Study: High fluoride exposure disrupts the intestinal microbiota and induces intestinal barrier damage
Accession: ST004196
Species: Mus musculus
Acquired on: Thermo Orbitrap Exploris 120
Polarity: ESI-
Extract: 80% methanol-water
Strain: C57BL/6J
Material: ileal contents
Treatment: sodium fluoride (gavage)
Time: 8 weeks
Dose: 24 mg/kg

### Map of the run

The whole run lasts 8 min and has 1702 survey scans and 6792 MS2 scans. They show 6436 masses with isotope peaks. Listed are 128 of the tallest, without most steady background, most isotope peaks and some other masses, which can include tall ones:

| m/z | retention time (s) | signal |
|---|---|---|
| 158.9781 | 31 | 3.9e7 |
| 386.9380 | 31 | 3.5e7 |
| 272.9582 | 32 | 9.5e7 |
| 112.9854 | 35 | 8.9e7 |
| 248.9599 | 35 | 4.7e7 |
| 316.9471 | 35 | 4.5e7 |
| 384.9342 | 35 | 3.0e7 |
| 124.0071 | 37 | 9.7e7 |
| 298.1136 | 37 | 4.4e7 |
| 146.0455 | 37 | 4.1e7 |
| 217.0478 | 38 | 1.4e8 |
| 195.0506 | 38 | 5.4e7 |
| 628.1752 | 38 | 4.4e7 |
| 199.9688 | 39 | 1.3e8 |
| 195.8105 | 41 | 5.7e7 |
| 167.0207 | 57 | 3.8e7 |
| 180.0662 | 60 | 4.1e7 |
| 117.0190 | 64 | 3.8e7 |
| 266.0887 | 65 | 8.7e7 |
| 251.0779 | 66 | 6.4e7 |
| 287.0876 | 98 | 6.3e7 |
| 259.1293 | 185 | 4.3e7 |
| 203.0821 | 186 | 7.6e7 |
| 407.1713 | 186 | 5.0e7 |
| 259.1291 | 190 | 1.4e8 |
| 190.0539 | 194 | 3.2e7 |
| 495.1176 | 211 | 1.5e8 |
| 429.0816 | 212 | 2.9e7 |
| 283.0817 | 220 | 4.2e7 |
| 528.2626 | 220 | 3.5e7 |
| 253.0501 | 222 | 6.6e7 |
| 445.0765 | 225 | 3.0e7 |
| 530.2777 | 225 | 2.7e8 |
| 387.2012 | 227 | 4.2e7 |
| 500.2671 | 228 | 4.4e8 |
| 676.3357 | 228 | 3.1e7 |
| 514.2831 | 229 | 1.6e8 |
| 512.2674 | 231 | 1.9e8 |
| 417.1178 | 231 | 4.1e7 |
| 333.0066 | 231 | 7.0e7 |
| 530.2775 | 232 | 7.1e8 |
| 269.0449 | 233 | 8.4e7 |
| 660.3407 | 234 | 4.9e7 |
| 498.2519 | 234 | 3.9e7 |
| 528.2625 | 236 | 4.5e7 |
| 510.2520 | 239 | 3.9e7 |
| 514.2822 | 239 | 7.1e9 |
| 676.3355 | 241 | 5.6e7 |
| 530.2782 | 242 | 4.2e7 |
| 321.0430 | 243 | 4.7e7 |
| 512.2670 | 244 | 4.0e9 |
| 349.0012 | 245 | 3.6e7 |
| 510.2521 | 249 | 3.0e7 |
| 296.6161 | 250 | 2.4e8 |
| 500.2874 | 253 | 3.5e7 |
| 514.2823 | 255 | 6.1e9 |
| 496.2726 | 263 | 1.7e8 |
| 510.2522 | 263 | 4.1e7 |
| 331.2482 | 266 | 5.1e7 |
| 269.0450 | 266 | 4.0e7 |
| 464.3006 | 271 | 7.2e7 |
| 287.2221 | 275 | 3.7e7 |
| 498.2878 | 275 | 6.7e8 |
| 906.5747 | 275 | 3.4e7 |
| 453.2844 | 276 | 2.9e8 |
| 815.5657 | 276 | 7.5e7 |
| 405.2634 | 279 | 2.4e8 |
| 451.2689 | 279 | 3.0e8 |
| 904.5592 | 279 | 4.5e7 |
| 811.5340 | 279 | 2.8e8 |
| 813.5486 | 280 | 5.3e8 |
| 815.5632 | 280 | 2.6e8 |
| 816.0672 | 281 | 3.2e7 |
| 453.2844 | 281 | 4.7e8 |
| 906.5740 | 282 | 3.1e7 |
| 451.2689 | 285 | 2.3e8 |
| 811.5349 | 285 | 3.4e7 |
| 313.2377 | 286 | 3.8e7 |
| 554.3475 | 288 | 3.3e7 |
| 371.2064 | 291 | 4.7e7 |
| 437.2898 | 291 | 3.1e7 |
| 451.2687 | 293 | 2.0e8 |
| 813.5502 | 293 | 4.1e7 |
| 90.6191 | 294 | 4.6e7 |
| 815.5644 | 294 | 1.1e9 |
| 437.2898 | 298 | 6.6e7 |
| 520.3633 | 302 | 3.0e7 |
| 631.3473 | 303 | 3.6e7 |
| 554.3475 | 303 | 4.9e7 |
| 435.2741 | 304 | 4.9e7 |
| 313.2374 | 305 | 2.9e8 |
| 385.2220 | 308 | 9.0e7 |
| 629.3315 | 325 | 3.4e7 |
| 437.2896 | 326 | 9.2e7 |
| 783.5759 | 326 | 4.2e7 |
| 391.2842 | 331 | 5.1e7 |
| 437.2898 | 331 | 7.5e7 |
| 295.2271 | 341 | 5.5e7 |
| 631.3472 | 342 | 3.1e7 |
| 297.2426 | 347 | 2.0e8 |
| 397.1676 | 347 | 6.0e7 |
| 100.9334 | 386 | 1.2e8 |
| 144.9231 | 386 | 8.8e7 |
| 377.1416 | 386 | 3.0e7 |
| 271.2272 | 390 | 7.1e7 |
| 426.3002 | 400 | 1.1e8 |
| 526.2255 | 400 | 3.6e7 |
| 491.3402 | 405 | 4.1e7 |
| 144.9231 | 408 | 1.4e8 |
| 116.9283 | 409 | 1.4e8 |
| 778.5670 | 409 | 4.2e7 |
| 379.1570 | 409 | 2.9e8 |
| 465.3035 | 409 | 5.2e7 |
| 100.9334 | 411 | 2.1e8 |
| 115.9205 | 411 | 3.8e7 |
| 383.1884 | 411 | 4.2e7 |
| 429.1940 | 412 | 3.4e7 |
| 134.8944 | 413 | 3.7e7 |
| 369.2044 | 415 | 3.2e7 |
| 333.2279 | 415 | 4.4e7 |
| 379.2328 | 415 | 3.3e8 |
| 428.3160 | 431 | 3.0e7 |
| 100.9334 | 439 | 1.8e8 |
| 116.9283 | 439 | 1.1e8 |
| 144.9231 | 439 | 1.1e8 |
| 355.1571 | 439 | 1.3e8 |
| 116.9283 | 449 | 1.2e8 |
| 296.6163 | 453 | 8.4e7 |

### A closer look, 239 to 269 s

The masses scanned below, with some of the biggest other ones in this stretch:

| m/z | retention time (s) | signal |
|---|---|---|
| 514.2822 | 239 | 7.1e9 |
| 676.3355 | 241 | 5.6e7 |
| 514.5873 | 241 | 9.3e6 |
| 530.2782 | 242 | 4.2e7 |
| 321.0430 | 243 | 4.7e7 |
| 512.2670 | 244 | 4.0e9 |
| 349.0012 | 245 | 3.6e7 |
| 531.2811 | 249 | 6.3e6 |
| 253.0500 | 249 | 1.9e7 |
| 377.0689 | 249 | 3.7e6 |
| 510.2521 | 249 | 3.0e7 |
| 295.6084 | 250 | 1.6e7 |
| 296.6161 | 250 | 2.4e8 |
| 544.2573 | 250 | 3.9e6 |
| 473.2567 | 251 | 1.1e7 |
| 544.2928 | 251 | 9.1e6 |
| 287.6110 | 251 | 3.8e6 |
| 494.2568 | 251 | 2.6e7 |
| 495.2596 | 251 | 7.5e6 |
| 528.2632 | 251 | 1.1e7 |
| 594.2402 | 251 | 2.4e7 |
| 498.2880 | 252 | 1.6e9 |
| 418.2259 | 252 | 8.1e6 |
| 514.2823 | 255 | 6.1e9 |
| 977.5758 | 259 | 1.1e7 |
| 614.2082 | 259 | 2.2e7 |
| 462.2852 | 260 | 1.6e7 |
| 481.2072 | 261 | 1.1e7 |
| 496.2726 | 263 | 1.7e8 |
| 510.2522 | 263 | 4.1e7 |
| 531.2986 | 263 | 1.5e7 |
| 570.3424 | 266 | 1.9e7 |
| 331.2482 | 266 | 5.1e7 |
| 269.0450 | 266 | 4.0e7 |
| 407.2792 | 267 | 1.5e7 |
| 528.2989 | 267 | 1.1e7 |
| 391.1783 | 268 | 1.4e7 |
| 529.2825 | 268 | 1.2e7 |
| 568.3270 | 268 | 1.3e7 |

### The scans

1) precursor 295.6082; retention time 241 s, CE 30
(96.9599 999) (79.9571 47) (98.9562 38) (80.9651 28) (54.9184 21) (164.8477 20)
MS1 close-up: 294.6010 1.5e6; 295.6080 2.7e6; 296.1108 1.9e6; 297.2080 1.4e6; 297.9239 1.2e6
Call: Reads as inorganic or metal-containing ion. Confidence 0.80.

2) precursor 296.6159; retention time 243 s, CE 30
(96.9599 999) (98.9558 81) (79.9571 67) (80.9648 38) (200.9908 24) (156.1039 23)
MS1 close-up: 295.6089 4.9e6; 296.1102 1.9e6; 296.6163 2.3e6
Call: Reads as inorganic or metal-containing ion. Confidence 0.80.

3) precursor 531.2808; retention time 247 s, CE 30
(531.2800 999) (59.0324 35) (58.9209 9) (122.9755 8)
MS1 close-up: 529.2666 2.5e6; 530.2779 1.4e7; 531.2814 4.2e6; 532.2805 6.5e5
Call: Ion formula probably C26H44NO8S-. The selected precursor is its M+1 isotope peak.

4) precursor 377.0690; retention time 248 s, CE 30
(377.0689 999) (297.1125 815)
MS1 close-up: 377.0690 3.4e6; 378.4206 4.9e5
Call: C18H17O7S-; most likely C18H18O7S as [M-H]-. No structure assigned. Confidence 0.89.
Fragment ions:
  m/z 377.0689 precursor
  m/z 297.1125 C18H17O4- (loss of SO3)

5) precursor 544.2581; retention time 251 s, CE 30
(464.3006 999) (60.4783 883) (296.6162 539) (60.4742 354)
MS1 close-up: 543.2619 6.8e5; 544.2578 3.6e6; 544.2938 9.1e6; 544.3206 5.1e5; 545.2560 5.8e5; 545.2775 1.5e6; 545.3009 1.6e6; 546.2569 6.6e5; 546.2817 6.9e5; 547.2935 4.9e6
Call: The ion is C26H42NO9S-. This scan alone may not settle the call. The spectrum may be mixed.

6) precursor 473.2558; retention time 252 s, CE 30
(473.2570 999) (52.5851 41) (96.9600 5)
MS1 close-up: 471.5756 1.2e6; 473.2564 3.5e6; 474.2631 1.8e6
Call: Ion formula probably C24H41O7S-. This scan alone may not settle the call.

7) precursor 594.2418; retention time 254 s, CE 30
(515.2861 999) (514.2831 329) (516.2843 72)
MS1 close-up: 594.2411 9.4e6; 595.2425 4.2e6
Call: Ion formula probably C26H44NO10S2-. Confidence 0.59. Likely class: Steroids and steroid derivatives.
Fragment ions:
  m/z 515.2861 C26H43O10- (loss of HNS2)
  m/z 514.2831 C26H44NO7S- (loss of SO3)

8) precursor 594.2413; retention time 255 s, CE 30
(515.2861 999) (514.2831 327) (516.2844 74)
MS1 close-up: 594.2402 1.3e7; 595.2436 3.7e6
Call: Ion formula probably C26H44NO10S2-. Confidence 0.59. Likely class: Steroids and steroid derivatives.
Fragment ions:
  m/z 515.2861 C26H43O10- (loss of HNS2)
  m/z 514.2831 C26H44NO7S- (loss of SO3)

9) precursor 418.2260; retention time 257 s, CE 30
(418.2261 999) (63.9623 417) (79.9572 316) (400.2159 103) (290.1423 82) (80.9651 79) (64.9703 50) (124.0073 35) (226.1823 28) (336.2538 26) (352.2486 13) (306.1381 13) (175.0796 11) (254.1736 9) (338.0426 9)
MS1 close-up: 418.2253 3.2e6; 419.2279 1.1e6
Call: C20H36NO6S-; most likely C20H37NO6S as [M-H]-. No structure assigned. Confidence 0.86.
Fragment ions:
  m/z 418.2261 precursor
  m/z 400.2159 C20H34NO5S- (loss of H2O)
  m/z 336.2538 C20H34NO3- (loss of H2O3S)
  m/z 290.1423 C13H24NO4S-
  m/z 124.0073 C2H6NO3S-
  m/z 80.9651 HO3S-
  m/z 64.9703 HO2S-

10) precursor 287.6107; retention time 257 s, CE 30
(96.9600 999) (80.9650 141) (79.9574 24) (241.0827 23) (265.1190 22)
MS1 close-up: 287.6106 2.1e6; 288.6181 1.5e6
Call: Reads as inorganic or metal-containing ion. Confidence 0.80.

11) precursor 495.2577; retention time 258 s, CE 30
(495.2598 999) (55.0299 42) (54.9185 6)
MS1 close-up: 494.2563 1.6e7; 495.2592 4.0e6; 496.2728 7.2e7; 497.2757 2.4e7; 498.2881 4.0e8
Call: Ion formula probably C26H39O9-. This ion alone may not settle the call.

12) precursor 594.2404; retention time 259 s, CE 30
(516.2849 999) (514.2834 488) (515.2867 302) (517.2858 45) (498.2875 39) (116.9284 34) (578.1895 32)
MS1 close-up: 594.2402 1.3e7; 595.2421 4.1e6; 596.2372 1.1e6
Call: Ion formula probably C26H44NO10S2-.

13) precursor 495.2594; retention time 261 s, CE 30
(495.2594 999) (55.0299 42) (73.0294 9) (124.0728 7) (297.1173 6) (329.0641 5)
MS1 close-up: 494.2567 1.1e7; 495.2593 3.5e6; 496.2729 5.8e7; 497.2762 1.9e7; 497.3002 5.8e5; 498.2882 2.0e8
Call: Ion formula probably C26H39O9-. This ion alone may not settle the call.

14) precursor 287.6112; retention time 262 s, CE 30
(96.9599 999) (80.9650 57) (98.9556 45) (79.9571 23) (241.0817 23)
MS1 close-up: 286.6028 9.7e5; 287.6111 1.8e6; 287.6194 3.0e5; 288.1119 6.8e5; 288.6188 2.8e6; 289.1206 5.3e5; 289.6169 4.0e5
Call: Reads as inorganic or metal-containing ion. Confidence 0.80.

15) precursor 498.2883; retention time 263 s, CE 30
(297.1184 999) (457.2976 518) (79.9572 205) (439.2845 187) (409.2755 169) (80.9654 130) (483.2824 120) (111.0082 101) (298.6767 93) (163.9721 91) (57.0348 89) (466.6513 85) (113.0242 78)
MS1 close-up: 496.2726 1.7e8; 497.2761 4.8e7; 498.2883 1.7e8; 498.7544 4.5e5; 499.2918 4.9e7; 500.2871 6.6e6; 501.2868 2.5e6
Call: Ion formula probably C26H44NO6S-.

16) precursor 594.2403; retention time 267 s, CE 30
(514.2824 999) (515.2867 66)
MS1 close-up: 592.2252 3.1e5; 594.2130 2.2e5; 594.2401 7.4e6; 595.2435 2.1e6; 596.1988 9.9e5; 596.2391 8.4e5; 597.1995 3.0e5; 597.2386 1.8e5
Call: C26H44NO10S2-; most likely C26H45NO10S2 as [M-H]-. No structure assigned. Confidence 0.89. Likely class: Steroids and steroid derivatives.
Fragment ions:
  m/z 514.2824 C26H44NO7S- (loss of SO3)
Chance of each structure for C26H45NO10S2 [M-H]-:
  CC(CCC(=O)NCCS(=O)(=O)O)C1CCC2C3C(OS(=O)(=O)O)CC4CC(O)CCC4(C)C3CC(O)C12C 12%
  CC(CCC(=O)NCCS(=O)(=O)O)C1CCC2C3C(OS(=O)(=O)O)C(O)C4CC(O)CCC4(C)C3CCC12C 10%
  3-Sulfocholyltaurine, CC(CCC(=O)NCCS(=O)(=O)O)C1CCC2C3C(O)CC4CC(OS(=O)(=O)O)CCC4(C)C3CC(O)C12C 10%
  not listed 68%

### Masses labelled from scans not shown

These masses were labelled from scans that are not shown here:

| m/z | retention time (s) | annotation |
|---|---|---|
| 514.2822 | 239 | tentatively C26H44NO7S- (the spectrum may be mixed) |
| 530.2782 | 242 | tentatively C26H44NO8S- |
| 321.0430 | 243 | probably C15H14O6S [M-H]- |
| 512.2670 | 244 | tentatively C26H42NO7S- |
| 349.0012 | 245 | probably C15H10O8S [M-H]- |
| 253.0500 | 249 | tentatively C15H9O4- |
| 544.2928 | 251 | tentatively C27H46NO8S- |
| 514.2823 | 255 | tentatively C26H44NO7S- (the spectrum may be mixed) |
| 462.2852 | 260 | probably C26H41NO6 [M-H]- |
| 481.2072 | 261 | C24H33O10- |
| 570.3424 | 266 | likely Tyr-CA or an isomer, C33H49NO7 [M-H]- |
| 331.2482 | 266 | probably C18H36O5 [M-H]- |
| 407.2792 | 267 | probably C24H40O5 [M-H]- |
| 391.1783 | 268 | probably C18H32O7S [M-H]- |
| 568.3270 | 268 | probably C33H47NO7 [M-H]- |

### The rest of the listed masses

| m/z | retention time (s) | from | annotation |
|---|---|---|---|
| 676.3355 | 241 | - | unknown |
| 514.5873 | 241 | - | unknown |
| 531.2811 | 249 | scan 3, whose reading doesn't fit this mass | unknown |
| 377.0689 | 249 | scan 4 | probably C18H18O7S [M-H]- |
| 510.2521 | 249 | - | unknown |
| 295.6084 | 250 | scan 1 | probably an inorganic or metal-containing ion |
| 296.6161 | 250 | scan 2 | probably an inorganic or metal-containing ion |
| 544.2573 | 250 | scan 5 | probably C26H42NO9S- (the spectrum may be mixed) |
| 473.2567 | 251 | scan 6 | tentatively C24H41O7S- |
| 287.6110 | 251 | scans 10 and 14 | probably an inorganic or metal-containing ion |
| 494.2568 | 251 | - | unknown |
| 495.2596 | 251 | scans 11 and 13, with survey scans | probably an isotope peak of 494.2568, and not the ion that its scan alone suggests |
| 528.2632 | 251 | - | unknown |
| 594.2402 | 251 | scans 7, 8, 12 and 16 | probably C26H45NO10S2 [M-H]- |
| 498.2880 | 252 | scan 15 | tentatively C26H44NO6S- |
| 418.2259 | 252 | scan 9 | probably C20H37NO6S [M-H]- |
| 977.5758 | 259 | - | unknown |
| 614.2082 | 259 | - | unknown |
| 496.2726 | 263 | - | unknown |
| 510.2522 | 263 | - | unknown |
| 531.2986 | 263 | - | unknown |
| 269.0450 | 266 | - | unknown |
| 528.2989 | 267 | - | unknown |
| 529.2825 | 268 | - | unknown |